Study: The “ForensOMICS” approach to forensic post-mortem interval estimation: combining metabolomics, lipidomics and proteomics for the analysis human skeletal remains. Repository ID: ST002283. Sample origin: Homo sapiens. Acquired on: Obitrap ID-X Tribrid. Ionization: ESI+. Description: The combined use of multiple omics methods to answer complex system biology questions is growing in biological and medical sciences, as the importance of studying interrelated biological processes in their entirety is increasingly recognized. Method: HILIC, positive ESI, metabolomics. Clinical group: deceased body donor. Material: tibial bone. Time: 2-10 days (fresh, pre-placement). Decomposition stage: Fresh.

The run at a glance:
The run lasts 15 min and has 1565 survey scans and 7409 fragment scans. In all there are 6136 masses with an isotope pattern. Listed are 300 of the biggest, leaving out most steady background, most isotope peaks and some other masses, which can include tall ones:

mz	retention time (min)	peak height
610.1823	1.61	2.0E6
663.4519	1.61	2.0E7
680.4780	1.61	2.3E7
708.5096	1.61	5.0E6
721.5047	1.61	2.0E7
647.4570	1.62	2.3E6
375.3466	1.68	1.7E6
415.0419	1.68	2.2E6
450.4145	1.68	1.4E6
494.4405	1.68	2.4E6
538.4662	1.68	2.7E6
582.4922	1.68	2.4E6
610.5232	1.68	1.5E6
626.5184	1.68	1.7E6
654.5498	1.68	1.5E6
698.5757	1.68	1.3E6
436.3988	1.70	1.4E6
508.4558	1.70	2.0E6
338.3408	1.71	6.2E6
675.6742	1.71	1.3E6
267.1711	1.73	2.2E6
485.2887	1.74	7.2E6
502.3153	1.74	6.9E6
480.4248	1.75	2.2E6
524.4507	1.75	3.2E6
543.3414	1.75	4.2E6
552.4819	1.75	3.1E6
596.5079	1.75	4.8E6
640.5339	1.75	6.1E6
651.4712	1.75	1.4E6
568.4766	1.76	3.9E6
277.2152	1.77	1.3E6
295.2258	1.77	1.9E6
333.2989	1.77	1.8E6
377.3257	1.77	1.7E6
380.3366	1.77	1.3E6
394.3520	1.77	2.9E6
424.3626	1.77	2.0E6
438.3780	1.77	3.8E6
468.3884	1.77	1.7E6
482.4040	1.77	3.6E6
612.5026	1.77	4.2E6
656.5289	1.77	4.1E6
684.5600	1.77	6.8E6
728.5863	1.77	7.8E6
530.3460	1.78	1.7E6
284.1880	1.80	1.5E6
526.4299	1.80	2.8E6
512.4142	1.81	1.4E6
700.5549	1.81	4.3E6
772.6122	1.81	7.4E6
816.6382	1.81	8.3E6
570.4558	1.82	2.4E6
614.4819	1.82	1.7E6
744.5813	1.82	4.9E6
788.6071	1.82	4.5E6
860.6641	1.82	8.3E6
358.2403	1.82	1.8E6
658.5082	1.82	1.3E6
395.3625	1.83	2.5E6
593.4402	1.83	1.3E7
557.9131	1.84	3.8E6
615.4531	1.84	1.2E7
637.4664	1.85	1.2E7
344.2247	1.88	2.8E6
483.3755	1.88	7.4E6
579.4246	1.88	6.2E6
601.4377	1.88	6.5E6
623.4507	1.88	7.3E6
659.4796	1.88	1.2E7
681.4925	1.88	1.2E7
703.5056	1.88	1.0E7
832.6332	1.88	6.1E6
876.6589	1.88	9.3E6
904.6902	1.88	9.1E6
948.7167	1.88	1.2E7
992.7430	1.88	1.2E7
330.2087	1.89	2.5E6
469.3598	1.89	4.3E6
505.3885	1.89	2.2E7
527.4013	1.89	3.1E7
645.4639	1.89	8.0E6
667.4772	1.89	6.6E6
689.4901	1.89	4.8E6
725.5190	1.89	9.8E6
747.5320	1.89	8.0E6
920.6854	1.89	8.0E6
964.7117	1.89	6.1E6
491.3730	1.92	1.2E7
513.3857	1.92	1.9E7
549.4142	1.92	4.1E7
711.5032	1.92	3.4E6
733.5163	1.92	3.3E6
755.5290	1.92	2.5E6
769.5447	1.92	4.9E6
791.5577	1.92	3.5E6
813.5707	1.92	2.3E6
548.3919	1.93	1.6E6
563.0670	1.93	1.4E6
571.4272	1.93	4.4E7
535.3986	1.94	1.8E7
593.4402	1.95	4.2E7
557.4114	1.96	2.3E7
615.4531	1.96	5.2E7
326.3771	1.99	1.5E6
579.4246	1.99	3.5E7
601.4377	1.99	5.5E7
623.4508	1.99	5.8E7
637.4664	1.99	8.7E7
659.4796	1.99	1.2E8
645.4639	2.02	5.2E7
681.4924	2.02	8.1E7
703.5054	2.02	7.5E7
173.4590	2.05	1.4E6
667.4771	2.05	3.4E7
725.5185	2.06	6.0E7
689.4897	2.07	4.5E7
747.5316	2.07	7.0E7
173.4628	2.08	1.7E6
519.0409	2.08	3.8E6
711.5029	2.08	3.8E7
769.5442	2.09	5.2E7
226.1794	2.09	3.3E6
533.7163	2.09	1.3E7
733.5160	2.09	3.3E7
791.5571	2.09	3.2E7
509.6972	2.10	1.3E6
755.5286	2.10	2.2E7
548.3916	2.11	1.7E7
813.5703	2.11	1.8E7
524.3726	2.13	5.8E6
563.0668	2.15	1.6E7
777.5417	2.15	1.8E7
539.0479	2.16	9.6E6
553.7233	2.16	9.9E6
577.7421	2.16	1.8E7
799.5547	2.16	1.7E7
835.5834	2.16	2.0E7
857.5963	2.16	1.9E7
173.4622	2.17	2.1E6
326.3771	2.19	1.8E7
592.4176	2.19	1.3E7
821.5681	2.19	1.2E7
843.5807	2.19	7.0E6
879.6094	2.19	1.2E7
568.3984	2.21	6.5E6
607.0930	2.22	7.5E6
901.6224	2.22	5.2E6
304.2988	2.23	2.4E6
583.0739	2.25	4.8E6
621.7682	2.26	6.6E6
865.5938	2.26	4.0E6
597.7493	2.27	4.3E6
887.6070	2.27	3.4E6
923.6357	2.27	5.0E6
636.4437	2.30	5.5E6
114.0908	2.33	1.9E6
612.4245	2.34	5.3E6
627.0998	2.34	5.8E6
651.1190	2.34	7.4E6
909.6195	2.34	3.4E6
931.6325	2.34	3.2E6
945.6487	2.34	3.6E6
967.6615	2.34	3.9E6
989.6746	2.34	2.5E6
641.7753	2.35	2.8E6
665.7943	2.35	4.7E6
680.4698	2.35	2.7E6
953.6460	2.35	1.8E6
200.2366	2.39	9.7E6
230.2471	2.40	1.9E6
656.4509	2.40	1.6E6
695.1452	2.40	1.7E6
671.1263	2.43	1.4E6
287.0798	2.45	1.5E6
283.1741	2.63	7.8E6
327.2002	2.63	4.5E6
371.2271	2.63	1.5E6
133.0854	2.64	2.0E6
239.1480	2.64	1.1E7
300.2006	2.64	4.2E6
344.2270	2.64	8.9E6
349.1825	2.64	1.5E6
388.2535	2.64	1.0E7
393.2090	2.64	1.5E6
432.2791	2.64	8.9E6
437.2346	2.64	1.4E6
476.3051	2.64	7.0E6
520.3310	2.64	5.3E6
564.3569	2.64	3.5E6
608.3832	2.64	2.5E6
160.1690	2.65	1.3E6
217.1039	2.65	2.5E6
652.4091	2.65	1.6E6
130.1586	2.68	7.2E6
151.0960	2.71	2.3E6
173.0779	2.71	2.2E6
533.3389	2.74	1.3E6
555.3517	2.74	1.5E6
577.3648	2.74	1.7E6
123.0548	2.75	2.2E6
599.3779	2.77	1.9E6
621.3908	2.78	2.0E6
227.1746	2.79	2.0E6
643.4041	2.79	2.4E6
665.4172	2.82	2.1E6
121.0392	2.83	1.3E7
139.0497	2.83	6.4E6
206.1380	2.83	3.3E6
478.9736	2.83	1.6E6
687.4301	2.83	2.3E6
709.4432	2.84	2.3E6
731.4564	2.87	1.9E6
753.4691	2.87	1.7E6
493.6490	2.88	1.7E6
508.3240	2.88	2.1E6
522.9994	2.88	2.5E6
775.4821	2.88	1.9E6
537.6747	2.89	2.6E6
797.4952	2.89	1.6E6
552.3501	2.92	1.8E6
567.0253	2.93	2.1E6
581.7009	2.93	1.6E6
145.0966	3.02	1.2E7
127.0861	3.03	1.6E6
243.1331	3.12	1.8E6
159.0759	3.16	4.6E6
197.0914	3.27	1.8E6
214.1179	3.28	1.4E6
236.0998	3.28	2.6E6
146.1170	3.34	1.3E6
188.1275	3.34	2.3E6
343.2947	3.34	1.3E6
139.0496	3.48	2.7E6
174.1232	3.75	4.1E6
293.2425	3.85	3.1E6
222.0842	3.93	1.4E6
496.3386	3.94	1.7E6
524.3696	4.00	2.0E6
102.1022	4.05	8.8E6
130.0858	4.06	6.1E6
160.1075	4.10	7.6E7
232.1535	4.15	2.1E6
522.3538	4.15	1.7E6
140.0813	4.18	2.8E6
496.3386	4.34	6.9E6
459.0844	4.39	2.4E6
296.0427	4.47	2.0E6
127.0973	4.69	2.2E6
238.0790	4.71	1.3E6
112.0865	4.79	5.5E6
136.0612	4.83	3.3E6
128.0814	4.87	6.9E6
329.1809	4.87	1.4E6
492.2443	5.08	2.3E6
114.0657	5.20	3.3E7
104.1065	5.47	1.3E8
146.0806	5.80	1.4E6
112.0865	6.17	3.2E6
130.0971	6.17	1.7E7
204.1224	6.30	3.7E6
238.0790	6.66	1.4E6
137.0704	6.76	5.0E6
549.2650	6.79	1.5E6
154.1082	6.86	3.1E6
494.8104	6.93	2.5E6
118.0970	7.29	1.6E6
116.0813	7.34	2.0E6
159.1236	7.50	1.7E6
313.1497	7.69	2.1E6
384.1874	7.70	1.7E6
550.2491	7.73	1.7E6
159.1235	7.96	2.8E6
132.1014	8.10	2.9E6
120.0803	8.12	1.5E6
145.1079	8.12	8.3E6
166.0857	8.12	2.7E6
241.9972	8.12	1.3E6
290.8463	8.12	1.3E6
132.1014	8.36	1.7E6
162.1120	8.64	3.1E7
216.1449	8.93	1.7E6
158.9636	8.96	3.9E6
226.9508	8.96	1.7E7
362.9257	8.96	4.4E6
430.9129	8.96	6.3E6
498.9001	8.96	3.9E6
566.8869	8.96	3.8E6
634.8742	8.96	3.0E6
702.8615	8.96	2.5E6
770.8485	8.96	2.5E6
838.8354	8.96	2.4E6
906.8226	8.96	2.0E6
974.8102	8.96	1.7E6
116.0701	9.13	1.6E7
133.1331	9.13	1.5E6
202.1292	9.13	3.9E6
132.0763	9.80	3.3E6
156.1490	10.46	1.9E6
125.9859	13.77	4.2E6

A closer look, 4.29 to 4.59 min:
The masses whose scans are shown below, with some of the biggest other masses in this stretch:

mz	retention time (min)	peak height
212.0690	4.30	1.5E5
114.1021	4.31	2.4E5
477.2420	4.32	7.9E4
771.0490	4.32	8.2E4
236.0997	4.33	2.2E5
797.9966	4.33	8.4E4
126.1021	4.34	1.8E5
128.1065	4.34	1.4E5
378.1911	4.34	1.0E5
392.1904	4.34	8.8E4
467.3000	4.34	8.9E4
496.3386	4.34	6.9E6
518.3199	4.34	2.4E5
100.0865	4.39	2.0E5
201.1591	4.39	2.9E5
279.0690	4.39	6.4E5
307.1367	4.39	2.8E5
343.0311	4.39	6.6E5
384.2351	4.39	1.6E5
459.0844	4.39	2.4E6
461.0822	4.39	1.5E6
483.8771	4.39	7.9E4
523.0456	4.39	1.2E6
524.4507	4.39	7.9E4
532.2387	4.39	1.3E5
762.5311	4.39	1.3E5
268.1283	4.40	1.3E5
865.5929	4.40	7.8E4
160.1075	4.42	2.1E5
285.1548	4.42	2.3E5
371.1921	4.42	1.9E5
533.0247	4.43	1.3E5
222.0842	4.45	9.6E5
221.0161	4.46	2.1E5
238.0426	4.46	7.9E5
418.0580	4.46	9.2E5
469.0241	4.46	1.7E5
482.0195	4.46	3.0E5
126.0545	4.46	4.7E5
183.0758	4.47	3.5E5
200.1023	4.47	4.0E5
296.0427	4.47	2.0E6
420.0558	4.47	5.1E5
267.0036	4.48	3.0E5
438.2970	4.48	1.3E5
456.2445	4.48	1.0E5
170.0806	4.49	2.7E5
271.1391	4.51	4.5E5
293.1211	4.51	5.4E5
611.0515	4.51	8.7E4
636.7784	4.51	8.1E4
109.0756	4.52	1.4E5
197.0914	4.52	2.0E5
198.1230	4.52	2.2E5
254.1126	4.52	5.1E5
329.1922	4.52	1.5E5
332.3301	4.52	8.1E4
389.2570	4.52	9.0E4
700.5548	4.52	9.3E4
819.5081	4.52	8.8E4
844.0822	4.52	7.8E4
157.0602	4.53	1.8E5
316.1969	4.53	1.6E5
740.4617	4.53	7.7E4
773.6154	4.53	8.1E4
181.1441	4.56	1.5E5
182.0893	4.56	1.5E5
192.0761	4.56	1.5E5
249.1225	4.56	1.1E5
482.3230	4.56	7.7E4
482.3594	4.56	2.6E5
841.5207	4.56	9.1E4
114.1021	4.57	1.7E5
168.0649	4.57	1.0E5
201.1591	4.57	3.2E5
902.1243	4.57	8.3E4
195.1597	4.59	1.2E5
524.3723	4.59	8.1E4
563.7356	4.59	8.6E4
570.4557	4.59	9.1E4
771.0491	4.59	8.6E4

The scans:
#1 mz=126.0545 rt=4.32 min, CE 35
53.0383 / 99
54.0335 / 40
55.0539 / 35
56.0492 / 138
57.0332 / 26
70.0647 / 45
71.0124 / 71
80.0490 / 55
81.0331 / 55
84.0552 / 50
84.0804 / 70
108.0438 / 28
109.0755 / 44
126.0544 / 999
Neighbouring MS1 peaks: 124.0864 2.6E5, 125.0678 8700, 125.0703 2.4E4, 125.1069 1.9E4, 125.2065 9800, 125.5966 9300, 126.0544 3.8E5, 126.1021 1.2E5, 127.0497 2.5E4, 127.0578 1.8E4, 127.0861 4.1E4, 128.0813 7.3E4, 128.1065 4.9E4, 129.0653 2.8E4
Likely formula C6H7NO2 ([M+H]+, ion C6H8NO2+).
Assigned peaks: m/z 126.0544 C6H8NO2+ precursor; m/z 108.0438 C6H6NO+; m/z 81.0331 C5H5O+; m/z 80.0490 C5H6N+; m/z 71.0124 C3H3O2+; m/z 70.0647 C4H8N+; m/z 57.0332 C3H5O+; m/z 56.0492 C3H6N+; m/z 55.0539 C4H7+; m/z 54.0335 C3H4N+; m/z 53.0383 C4H5+
Ranked candidates for C6H7NO2 [M+H]+: 2-methyl-4H-1,4-oxazepin-5-one, CC1=CNC(=O)C=CO1 (0.06); Cc1occc(=O)c1N (in silico) (0.04); Cc1c(N)occc1=O (in silico) (0.03); none of these (0.87)

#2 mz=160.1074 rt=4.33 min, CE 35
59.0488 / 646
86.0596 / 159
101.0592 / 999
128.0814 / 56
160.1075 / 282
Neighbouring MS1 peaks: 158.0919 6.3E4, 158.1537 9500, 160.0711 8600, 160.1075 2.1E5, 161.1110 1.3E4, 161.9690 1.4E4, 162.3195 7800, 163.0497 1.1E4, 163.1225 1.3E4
Likely formula C6H13N3O2 ([M+H]+, ion C6H14N3O2+). Class: Carboxylic acids and derivatives.
Assigned peaks: m/z 160.1075 C6H14N3O2+ precursor; m/z 128.0814 C5H10N3O+; m/z 101.0592 C5H9O2+; m/z 86.0596 C4H8NO+; m/z 59.0488 C3H7O+
Ranked candidates for C6H13N3O2 [M+H]+: Guanidinobutyric acid methyl ester, COC(=O)CCCNC(=N)N (0.49); none of these (0.51)

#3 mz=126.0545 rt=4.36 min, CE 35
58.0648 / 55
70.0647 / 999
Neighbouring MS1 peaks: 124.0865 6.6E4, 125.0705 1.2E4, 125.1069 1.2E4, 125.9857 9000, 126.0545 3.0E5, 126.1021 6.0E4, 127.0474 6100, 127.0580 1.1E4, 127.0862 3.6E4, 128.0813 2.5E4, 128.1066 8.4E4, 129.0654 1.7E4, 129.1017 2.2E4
Composition C6H8NO2+; not identified further.
Assigned peaks: m/z 70.0647 C4H8N+

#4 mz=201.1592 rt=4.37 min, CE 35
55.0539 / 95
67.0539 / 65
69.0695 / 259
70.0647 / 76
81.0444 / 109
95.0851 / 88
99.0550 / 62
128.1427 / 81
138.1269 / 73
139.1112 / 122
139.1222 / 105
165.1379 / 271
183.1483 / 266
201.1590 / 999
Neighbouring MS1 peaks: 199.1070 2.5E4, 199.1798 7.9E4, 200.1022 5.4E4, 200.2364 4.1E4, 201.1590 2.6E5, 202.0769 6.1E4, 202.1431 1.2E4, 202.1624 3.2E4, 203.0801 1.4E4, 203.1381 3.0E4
Composition C10H21N2O2+; not identified further.
Assigned peaks: m/z 201.1590 C10H21N2O2+ precursor; m/z 183.1483 C10H19N2O+; m/z 165.1379 C10H17N2+; m/z 139.1222 C8H15N2+; m/z 139.1112 C9H15O+; m/z 138.1269 C9H16N+; m/z 128.1427 C8H18N+; m/z 99.0550 C4H7N2O+; m/z 95.0851 C7H11+; m/z 81.0444 C4H5N2+; m/z 70.0647 C4H8N+; m/z 69.0695 C5H9+; m/z 67.0539 C5H7+; m/z 55.0539 C4H7+

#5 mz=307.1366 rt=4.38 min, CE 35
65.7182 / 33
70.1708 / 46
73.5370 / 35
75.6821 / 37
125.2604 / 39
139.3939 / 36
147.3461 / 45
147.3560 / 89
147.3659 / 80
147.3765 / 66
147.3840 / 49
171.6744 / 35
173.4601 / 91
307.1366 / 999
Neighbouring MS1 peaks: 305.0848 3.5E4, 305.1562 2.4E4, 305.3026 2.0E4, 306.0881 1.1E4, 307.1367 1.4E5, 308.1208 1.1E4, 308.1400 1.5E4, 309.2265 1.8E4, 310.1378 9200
Best ion formula, uncertain: C12H20N4NaO4+. This scan alone may not settle the call.

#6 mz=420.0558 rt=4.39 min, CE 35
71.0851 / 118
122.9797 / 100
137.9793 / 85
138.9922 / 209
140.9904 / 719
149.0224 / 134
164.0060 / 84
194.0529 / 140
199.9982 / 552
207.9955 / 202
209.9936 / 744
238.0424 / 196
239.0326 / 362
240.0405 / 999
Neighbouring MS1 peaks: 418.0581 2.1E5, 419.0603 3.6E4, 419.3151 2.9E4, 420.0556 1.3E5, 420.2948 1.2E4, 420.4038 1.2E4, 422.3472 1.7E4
No confident formula. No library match.

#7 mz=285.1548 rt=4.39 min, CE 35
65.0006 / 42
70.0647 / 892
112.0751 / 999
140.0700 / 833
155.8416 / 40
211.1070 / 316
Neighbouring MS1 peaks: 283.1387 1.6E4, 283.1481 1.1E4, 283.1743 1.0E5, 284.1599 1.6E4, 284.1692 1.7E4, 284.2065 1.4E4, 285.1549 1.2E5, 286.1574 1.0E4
Likely formula C12H20N4O4 ([M+H]+, ion C12H21N4O4+).
Assigned peaks: m/z 211.1070 C10H15N2O3+; m/z 140.0700 C7H10NO2+; m/z 112.0751 C6H10NO+; m/z 70.0647 C4H8N+
Ranked candidates for C12H20N4O4 [M+H]+: CC(=O)N1CCCC1C(=O)NC(C)C(=O)NCC(N)=O (in silico) (0.23); none of these (0.77)

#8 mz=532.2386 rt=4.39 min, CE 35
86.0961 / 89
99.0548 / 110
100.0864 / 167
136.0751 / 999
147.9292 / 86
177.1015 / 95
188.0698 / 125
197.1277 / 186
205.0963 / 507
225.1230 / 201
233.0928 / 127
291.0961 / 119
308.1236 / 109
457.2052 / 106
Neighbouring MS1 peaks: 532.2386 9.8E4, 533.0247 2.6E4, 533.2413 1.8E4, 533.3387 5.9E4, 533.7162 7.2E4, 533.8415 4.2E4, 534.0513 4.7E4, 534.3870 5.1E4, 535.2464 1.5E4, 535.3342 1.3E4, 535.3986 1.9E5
Likely formula C25H33N5O8 ([M+H]+, ion C25H34N5O8+). Class: Polypeptides.
Assigned peaks: m/z 457.2052 C23H29N4O6+; m/z 291.0961 C14H15N2O5+; m/z 233.0928 C15H11N3+•; m/z 225.1230 C11H17N2O3+; m/z 205.0963 C11H13N2O2+; m/z 197.1277 C10H17N2O2+; m/z 188.0698 C11H10NO2+; m/z 177.1015 C10H13N2O+; m/z 136.0751 C8H10NO+; m/z 100.0864 C4H10N3+; m/z 99.0548 C4H7N2O+; m/z 86.0961 C5H12N+
Ranked candidates for C25H33N5O8 [M+H]+: C=C(NC(=O)C(CC(C)C)NC(=O)C1CCC(=O)N1)C(=O)NC(Cc1ccc(O)cc1)C(=O)NCC(=O)O (in silico) (0.09); C=C(NC(=O)C(NC(=O)C1CCC(=O)N1)C(C)CC)C(=O)NC(Cc1ccc(O)cc1)C(=O)NCC(=O)O (in silico) (0.08); none of these (0.83)

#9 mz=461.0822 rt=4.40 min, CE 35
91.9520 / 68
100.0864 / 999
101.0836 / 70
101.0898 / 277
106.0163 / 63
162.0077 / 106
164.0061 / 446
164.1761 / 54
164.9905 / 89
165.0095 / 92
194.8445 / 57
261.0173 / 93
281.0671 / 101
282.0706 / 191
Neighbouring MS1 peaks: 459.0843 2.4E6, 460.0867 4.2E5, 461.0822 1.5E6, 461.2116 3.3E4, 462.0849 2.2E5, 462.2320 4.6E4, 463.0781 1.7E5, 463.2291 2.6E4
Ranked ion formulas (unconfirmed): C17H19N4NaO8P+, score 0.14. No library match.

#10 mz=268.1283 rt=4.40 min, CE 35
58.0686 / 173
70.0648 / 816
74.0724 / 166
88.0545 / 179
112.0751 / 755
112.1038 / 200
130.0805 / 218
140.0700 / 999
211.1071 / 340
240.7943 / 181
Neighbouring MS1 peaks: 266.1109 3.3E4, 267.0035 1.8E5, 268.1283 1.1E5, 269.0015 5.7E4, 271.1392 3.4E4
Best ion formula, uncertain: C12H18N3O4+.
Assigned peaks: m/z 211.1071 C10H15N2O3+; m/z 140.0700 C7H10NO2+; m/z 112.0751 C6H10NO+; m/z 70.0648 C4H8N+

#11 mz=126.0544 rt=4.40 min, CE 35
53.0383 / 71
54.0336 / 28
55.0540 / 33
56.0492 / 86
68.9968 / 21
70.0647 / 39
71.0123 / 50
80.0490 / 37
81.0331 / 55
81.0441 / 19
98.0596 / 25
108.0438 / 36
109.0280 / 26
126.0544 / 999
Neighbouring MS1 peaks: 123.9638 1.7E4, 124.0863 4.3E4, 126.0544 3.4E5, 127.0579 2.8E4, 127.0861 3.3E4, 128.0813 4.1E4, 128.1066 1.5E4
Composition C6H8NO2+; not identified further.
Assigned peaks: m/z 126.0544 C6H8NO2+ precursor; m/z 109.0280 C6H5O2+; m/z 108.0438 C6H6NO+; m/z 98.0596 C5H8NO+; m/z 81.0331 C5H5O+; m/z 80.0490 C5H6N+; m/z 71.0123 C3H3O2+; m/z 70.0647 C4H8N+; m/z 68.9968 C3HO2+; m/z 56.0492 C3H6N+; m/z 55.0540 C4H7+; m/z 54.0336 C3H4N+; m/z 53.0383 C4H5+

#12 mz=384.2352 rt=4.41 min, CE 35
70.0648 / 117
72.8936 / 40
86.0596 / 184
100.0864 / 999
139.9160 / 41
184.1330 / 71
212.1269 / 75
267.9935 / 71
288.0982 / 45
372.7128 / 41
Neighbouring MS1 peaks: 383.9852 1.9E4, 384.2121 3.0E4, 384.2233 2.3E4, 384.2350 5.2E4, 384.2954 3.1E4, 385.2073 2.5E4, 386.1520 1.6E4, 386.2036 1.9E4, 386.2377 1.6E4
No confident formula. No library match. The spectrum may be mixed.

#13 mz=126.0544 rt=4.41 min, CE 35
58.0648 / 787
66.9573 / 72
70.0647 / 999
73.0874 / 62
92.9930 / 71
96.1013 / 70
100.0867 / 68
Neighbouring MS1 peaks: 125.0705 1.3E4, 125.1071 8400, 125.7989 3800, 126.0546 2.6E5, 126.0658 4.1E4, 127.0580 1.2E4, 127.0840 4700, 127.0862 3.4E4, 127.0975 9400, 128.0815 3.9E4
Composition C6H8NO2+; not identified further.
Assigned peaks: m/z 70.0647 C4H8N+

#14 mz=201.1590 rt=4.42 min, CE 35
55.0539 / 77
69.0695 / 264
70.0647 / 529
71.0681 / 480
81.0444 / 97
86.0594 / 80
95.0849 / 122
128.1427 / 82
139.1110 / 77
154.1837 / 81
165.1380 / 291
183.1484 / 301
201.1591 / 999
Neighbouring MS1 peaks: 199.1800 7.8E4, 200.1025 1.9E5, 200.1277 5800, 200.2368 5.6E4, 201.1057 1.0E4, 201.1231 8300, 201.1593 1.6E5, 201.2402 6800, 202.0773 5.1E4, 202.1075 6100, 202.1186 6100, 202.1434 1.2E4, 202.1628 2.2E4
Composition C10H21N2O2+; not identified further.
Assigned peaks: m/z 201.1591 C10H21N2O2+ precursor; m/z 183.1484 C10H19N2O+; m/z 165.1380 C10H17N2+; m/z 139.1110 C9H15O+; m/z 128.1427 C8H18N+; m/z 95.0849 C7H11+; m/z 86.0594 C4H8NO+; m/z 81.0444 C4H5N2+; m/z 70.0647 C4H8N+; m/z 69.0695 C5H9+; m/z 55.0539 C4H7+

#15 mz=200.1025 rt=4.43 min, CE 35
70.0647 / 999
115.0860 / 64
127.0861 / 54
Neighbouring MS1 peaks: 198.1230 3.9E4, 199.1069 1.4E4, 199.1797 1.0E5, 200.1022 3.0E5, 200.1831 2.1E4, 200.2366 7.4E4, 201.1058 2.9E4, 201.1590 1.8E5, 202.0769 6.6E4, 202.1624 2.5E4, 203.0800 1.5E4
Likely formula C8H13N3O3 ([M+H]+, ion C8H14N3O3+). Class: Carboxylic acids and derivatives.
Assigned peaks: m/z 127.0861 C6H11N2O+; m/z 115.0860 C5H11N2O+; m/z 70.0647 C4H8N+
Ranked candidates for C8H13N3O3 [M+H]+: 1-(2-formamidoacetyl)pyrrolidine-2-carboxamide, NC(=O)C1CCCN1C(=O)CNC=O (0.42); none of these (0.58)

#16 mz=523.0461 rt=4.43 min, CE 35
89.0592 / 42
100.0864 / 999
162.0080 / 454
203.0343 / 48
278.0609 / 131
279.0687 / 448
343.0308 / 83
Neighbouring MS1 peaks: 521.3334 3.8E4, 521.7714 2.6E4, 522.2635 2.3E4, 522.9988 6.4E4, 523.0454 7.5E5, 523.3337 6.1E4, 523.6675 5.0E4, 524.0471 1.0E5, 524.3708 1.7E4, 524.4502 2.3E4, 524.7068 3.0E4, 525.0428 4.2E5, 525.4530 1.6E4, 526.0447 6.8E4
Ranked ion formulas (unconfirmed): C12H21N4O15P2+, score 0.24. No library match.

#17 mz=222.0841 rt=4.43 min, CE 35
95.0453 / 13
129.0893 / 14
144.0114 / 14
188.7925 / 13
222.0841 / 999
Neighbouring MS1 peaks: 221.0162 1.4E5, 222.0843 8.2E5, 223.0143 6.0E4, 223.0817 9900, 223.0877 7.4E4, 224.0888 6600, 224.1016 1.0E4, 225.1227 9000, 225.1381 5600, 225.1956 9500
Elutes with scan 15, and together they fit one molecule, C8H13N3O3, as [M+H]+ there and [M+Na]+ here. The ion is then C8H13N3NaO3+.

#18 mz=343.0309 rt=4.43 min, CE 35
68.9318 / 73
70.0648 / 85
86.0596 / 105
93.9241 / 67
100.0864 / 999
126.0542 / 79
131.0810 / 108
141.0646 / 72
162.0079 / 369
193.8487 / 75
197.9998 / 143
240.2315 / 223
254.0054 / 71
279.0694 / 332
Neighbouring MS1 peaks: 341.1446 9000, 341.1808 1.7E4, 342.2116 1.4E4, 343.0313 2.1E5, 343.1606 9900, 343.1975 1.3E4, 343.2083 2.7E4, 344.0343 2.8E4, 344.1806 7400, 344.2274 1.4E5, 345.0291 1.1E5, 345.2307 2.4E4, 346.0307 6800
No confident formula. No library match.

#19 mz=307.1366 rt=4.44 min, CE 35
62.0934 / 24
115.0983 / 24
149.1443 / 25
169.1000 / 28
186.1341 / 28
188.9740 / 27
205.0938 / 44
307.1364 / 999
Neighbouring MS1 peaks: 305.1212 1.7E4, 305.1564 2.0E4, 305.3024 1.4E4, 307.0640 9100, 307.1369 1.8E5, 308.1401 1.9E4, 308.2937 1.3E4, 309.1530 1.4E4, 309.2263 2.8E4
Best ion formula, uncertain: C12H20N4NaO4+. This scan alone may not settle the call.

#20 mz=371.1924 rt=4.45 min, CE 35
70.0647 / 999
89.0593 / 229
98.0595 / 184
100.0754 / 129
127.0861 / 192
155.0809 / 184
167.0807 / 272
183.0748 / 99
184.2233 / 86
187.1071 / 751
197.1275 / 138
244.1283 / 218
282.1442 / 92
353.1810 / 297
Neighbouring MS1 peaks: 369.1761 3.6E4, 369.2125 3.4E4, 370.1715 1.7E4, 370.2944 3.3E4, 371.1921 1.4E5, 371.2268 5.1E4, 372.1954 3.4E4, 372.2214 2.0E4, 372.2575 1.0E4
Neutral losses: H2O to 353.1810. Ranked ion formulas (unconfirmed): C16H27N4O6+, score 0.50. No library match.

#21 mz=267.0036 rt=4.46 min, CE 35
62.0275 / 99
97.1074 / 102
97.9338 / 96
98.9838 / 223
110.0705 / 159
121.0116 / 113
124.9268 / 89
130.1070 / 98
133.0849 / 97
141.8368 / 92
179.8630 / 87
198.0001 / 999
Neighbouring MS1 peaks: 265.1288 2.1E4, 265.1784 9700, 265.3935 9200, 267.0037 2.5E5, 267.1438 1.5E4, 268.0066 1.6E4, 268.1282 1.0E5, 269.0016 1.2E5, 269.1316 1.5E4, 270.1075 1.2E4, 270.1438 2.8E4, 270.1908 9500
No confident formula. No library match.

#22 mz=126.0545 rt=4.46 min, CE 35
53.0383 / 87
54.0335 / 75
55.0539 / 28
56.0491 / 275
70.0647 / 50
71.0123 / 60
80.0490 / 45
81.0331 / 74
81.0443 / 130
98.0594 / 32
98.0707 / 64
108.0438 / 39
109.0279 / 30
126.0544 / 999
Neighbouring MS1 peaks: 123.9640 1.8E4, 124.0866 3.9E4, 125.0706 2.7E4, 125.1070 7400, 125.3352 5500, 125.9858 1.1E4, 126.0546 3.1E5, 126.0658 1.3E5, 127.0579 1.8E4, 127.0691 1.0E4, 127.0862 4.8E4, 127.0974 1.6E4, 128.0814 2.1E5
Likely formula C6H7NO2 ([M+H]+, ion C6H8NO2+).
Assigned peaks: m/z 126.0544 C6H8NO2+ precursor; m/z 109.0279 C6H5O2+; m/z 108.0438 C6H6NO+; m/z 98.0594 C5H8NO+; m/z 81.0331 C5H5O+; m/z 80.0490 C5H6N+; m/z 71.0123 C3H3O2+; m/z 70.0647 C4H8N+; m/z 56.0491 C3H6N+; m/z 55.0539 C4H7+; m/z 54.0335 C3H4N+; m/z 53.0383 C4H5+
Ranked candidates for C6H7NO2 [M+H]+: 2-methyl-4H-1,4-oxazepin-5-one, CC1=CNC(=O)C=CO1 (0.06); Cc1occc(=O)c1N (in silico) (0.04); Cc1c(N)occc1=O (in silico) (0.03); none of these (0.87)

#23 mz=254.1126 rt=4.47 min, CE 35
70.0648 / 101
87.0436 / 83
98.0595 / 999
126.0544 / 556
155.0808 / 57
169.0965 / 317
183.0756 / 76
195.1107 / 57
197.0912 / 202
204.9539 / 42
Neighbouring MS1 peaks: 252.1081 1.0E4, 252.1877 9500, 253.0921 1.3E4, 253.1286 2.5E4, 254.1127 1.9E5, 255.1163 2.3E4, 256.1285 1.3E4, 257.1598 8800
Composition C11H16N3O4+; not identified further. Class: Carboxylic acids and derivatives.
Assigned peaks: m/z 197.0912 C9H13N2O3+; m/z 183.0756 C8H11N2O3+; m/z 169.0965 C8H13N2O2+; m/z 155.0808 C7H11N2O2+; m/z 126.0544 C6H8NO2+; m/z 98.0595 C5H8NO+; m/z 87.0436 C4H7O2+; m/z 70.0648 C4H8N+

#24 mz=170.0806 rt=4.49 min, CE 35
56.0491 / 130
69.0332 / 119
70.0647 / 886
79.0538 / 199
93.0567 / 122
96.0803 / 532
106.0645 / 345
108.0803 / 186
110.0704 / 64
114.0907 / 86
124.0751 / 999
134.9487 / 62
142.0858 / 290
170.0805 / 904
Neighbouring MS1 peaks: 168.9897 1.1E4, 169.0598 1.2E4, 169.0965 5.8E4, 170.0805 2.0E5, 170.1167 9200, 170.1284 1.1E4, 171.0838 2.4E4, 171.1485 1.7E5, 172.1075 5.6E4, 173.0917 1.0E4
Composition C8H12NO3+; not identified further.
Assigned peaks: m/z 170.0805 C8H12NO3+ precursor; m/z 142.0858 C7H12NO2+; m/z 124.0751 C7H10NO+; m/z 114.0907 C6H12NO+; m/z 108.0803 C7H10N+; m/z 106.0645 C7H8N+; m/z 96.0803 C6H10N+; m/z 93.0567 C6H7N+•; m/z 79.0538 C6H7+; m/z 70.0647 C4H8N+; m/z 69.0332 C4H5O+; m/z 56.0491 C3H6N+
Ranked candidates for C8H11NO3 [M+H]+: CC1OC(=O)C2CCCN2C1=O (0.13); none of these (0.87)

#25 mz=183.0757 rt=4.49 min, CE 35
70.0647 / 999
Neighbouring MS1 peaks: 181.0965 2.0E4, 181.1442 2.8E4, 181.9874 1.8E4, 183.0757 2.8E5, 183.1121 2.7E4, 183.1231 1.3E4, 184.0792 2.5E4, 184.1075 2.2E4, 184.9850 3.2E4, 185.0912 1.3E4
Composition C8H11N2O3+; not identified further.
Assigned peaks: m/z 70.0647 C4H8N+

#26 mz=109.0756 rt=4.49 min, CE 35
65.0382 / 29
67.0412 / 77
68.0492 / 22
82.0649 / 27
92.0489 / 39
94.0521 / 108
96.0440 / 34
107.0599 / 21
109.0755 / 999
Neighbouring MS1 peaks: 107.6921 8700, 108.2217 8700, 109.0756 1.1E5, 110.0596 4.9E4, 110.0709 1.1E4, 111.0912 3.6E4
Likely formula C6H8N2 ([M+H]+, ion C6H9N2+). Class: Pyridines and derivatives.
Assigned peaks: m/z 109.0755 C6H9N2+ precursor; m/z 94.0521 C5H6N2+•; m/z 92.0489 C6H6N+; m/z 82.0649 C5H8N+; m/z 68.0492 C4H6N+; m/z 65.0382 C5H5+
Ranked candidates for C6H8N2 [M+H]+: 1-methylpyridin-4(1H)-imine, Cn1ccc(=N)cc1 (0.25); none of these (0.75)

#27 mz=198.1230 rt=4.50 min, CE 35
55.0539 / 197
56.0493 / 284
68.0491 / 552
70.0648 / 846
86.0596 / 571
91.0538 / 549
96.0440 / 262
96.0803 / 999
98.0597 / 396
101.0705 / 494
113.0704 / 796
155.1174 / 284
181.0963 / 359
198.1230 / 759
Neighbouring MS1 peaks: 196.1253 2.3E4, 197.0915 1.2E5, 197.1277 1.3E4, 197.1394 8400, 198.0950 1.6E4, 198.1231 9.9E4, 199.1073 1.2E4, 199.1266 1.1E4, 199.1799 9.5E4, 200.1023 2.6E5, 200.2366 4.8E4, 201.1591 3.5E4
Composition C9H16N3O2+; not identified further.
Assigned peaks: m/z 198.1230 C9H16N3O2+ precursor; m/z 181.0963 C9H13N2O2+; m/z 155.1174 C8H15N2O+; m/z 113.0704 C5H9N2O+; m/z 101.0705 C4H9N2O+; m/z 98.0597 C5H8NO+; m/z 96.0803 C6H10N+; m/z 96.0440 C5H6NO+; m/z 91.0538 C7H7+; m/z 86.0596 C4H8NO+; m/z 70.0648 C4H8N+; m/z 68.0491 C4H6N+; m/z 56.0493 C3H6N+; m/z 55.0539 C4H7+

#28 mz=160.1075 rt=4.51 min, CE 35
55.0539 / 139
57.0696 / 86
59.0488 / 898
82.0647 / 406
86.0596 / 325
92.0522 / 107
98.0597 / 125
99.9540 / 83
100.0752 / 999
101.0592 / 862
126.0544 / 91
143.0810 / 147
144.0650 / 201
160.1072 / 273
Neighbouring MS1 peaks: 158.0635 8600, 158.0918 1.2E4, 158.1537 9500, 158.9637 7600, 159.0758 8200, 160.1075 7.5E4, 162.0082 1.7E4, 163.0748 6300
Likely formula C6H13N3O2 ([M+H]+, ion C6H14N3O2+).
Assigned peaks: m/z 160.1072 C6H14N3O2+ precursor; m/z 143.0810 C6H11N2O2+; m/z 101.0592 C5H9O2+; m/z 100.0752 C5H10NO+; m/z 98.0597 C5H8NO+; m/z 86.0596 C4H8NO+; m/z 82.0647 C5H8N+; m/z 59.0488 C3H7O+; m/z 57.0696 C4H9+; m/z 55.0539 C4H7+
Ranked candidates for C6H13N3O2 [M+H]+: delta-guanidinovaleric acid, N=C(N)NCCCCC(=O)O (0.34); none of these (0.66)

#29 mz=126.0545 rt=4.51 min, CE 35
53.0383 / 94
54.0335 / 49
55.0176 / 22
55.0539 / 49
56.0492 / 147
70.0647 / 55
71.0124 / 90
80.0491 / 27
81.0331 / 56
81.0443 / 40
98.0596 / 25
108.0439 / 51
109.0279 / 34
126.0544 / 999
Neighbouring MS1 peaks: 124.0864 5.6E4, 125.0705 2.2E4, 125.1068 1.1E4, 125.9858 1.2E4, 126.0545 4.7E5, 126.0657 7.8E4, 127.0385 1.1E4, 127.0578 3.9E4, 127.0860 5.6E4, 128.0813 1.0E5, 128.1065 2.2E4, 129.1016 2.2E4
Composition C6H8NO2+; not identified further.
Assigned peaks: m/z 126.0544 C6H8NO2+ precursor; m/z 109.0279 C6H5O2+; m/z 108.0439 C6H6NO+; m/z 98.0596 C5H8NO+; m/z 81.0331 C5H5O+; m/z 80.0491 C5H6N+; m/z 71.0124 C3H3O2+; m/z 70.0647 C4H8N+; m/z 56.0492 C3H6N+; m/z 55.0539 C4H7+; m/z 55.0176 C3H3O+; m/z 54.0335 C3H4N+; m/z 53.0383 C4H5+

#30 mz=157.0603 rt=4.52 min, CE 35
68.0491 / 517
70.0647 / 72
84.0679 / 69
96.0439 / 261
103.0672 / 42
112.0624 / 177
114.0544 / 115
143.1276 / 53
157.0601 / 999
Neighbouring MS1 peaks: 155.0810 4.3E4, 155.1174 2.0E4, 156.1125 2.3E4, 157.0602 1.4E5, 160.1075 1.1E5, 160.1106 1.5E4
Likely formula C6H8N2O3 ([M+H]+, ion C6H9N2O3+).
Assigned peaks: m/z 157.0601 C6H9N2O3+ precursor; m/z 114.0544 C5H8NO2+; m/z 96.0439 C5H6NO+; m/z 70.0647 C4H8N+; m/z 68.0491 C4H6N+
Ranked candidates for C6H8N2O3 [M+H]+: 2-(2-amino-4-methyl-1,3-oxazol-5-yl)acetic acid, Cc1nc(N)oc1CC(=O)O (0.48); CC1=NC(=O)NC(C(=O)O)C1 (in silico) (0.03); none of these (0.49)

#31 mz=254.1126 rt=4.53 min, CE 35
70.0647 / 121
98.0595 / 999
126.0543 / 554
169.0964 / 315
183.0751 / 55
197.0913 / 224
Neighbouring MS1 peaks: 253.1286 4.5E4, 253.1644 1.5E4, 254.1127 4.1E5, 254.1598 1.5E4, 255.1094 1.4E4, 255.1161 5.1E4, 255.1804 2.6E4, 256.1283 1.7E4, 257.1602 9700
Composition C11H16N3O4+; not identified further. Class: Carboxylic acids and derivatives.
Assigned peaks: m/z 197.0913 C9H13N2O3+; m/z 183.0751 C8H11N2O3+; m/z 169.0964 C8H13N2O2+; m/z 126.0543 C6H8NO2+; m/z 98.0595 C5H8NO+; m/z 70.0647 C4H8N+

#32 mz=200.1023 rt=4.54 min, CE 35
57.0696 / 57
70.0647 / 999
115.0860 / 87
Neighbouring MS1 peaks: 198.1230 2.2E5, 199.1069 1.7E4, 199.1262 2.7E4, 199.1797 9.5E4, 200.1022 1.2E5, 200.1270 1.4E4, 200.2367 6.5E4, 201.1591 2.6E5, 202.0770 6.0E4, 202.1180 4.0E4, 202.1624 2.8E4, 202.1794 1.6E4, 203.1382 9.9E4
Likely formula C8H13N3O3 ([M+H]+, ion C8H14N3O3+). Class: Carboxylic acids and derivatives.
Assigned peaks: m/z 115.0860 C5H11N2O+; m/z 70.0647 C4H8N+; m/z 57.0696 C4H9+
Ranked candidates for C8H13N3O3 [M+H]+: 1-(2-formamidoacetyl)pyrrolidine-2-carboxamide, NC(=O)C1CCCN1C(=O)CNC=O (0.42); none of these (0.58)

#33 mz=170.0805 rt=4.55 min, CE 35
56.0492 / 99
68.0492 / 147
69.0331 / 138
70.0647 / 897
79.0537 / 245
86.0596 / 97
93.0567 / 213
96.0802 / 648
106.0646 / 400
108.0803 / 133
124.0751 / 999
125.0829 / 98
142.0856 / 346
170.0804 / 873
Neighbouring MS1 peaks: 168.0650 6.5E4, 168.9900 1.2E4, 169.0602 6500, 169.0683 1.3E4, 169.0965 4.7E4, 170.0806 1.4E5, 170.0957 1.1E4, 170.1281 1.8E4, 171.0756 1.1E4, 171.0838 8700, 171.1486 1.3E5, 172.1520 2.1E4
Composition C8H12NO3+; not identified further.
Assigned peaks: m/z 170.0804 C8H12NO3+ precursor; m/z 142.0856 C7H12NO2+; m/z 124.0751 C7H10NO+; m/z 108.0803 C7H10N+; m/z 106.0646 C7H8N+; m/z 96.0802 C6H10N+; m/z 93.0567 C6H7N+•; m/z 86.0596 C4H8NO+; m/z 79.0537 C6H7+; m/z 70.0647 C4H8N+; m/z 69.0331 C4H5O+; m/z 68.0492 C4H6N+; m/z 56.0492 C3H6N+
Ranked candidates for C8H11NO3 [M+H]+: CC1OC(=O)C2CCCN2C1=O (0.13); none of these (0.87)

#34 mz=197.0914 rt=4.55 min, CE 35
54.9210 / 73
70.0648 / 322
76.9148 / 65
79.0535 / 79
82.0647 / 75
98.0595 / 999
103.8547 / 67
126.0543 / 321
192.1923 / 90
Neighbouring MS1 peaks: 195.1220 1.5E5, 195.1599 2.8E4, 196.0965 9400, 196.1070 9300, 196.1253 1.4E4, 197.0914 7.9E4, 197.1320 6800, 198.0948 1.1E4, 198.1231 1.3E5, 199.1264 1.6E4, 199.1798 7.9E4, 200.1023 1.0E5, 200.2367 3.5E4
Composition C9H13N2O3+; not identified further.
Assigned peaks: m/z 126.0543 C6H8NO2+; m/z 98.0595 C5H8NO+; m/z 82.0647 C5H8N+; m/z 79.0535 C6H7+; m/z 70.0648 C4H8N+
Ranked candidates for C9H14N2O4 [M+H-H2O]+: 2-[[2-(2-oxopyrrolidin-1-yl)acetyl]amino]propanoic acid, CC(NC(=O)CN1CCCC1=O)C(=O)O (0.23); none of these (0.77)

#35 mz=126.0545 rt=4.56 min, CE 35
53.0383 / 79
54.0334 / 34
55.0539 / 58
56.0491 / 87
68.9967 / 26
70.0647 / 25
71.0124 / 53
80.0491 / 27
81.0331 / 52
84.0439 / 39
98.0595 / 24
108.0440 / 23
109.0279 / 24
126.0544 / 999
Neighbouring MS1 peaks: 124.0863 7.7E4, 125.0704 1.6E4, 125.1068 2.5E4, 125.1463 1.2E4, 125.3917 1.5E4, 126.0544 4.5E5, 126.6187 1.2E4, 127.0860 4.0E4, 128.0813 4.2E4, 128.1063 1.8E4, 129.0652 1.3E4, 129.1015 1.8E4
Composition C6H8NO2+; not identified further.
Assigned peaks: m/z 126.0544 C6H8NO2+ precursor; m/z 109.0279 C6H5O2+; m/z 108.0440 C6H6NO+; m/z 98.0595 C5H8NO+; m/z 84.0439 C4H6NO+; m/z 81.0331 C5H5O+; m/z 80.0491 C5H6N+; m/z 71.0124 C3H3O2+; m/z 70.0647 C4H8N+; m/z 68.9967 C3HO2+; m/z 56.0491 C3H6N+; m/z 55.0539 C4H7+; m/z 54.0334 C3H4N+; m/z 53.0383 C4H5+

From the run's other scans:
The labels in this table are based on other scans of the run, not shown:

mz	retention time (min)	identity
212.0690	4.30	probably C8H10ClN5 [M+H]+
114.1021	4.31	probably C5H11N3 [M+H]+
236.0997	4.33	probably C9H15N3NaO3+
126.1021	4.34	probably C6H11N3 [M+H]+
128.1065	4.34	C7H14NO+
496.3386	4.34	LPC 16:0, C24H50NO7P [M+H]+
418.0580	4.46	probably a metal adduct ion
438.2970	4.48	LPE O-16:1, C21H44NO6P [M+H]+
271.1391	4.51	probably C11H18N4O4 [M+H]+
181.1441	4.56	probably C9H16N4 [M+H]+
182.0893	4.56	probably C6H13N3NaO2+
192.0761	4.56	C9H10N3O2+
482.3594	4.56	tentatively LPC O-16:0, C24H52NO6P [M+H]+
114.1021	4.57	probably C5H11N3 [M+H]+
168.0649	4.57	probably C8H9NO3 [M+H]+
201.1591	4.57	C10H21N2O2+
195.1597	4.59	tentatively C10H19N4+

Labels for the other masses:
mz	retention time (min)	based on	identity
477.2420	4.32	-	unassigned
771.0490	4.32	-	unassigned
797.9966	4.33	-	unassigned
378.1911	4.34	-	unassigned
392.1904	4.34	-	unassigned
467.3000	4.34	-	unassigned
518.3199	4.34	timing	probably [M+Na]+ of the molecule that gives 496.3386 (LPC 16:0)
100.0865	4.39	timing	probably an in-source fragment of the molecule that gives 532.2387 (C25H33N5O8)
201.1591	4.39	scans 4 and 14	C10H21N2O2+
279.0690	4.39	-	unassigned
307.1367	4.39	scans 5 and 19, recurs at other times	tentatively C12H20N4NaO4+ (perhaps background, or a peak's tail)
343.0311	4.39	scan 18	unassigned
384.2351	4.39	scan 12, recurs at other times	unassigned (perhaps background, or a peak's tail)
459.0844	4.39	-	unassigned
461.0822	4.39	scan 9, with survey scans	probably an isotope peak of 459.0844
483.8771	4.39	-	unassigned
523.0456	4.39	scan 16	unassigned
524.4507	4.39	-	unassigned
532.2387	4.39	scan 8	probably C25H33N5O8 [M+H]+
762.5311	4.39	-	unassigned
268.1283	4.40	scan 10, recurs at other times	tentatively C12H18N3O4+ (perhaps background, or a peak's tail)
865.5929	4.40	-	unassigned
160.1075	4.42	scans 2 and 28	probably C6H13N3O2 [M+H]+
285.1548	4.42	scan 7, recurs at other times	probably C12H20N4O4 [M+H]+ (perhaps background, or a peak's tail)
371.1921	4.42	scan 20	unassigned
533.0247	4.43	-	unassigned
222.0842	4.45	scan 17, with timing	probably [M+Na]+ of the molecule that gives 200.1023 (C8H13N3O3)
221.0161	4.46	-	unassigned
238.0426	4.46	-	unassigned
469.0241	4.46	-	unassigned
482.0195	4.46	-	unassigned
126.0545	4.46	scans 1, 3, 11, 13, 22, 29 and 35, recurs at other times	probably C6H7NO2 [M+H]+ (perhaps background, or a peak's tail)
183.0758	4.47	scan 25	C8H11N2O3+
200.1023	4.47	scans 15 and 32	probably C8H13N3O3 [M+H]+
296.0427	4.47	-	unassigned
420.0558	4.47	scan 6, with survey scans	probably an isotope peak of 418.0580
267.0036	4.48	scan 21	unassigned
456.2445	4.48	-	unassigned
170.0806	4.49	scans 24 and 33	C8H12NO3+
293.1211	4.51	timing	probably [M+Na]+ of the molecule that gives 271.1391 (C11H18N4O4)
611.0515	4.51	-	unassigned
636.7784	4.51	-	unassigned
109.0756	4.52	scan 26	probably C6H8N2 [M+H]+
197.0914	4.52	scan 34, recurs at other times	C9H13N2O3+ (perhaps background, or a peak's tail)
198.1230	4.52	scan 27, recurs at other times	C9H16N3O2+ (perhaps background, or a peak's tail)
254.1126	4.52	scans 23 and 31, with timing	probably [M+H-NH3]+ of the molecule that gives 271.1391 (C11H18N4O4)
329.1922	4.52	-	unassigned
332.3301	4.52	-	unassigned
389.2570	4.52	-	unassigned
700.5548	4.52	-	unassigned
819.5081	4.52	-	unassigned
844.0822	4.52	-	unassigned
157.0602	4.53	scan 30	probably C6H8N2O3 [M+H]+
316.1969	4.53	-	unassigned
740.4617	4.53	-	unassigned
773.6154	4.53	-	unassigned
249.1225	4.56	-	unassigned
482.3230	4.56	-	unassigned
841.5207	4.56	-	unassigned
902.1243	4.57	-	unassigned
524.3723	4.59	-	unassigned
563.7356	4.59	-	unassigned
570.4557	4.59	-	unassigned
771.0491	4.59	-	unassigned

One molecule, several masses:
- At 4.34 min, 2 masses probably come from one molecule, LPC 16:0 (C24H50NO7P): 496.3386 [M+H]+ and 518.3199 [M+Na]+.
- At 4.39 min, 2 masses probably come from one molecule, C25H33N5O8: 532.2387 [M+H]+ and 100.0865 fragment.
- At 4.47 min, 2 masses probably come from one molecule, C8H13N3O3: 200.1023 [M+H]+ and 222.0842 [M+Na]+.
- At 4.51 min, 3 masses probably come from one molecule, C11H18N4O4: 271.1391 [M+H]+, 293.1211 [M+Na]+ and 254.1126 [M+H-NH3]+.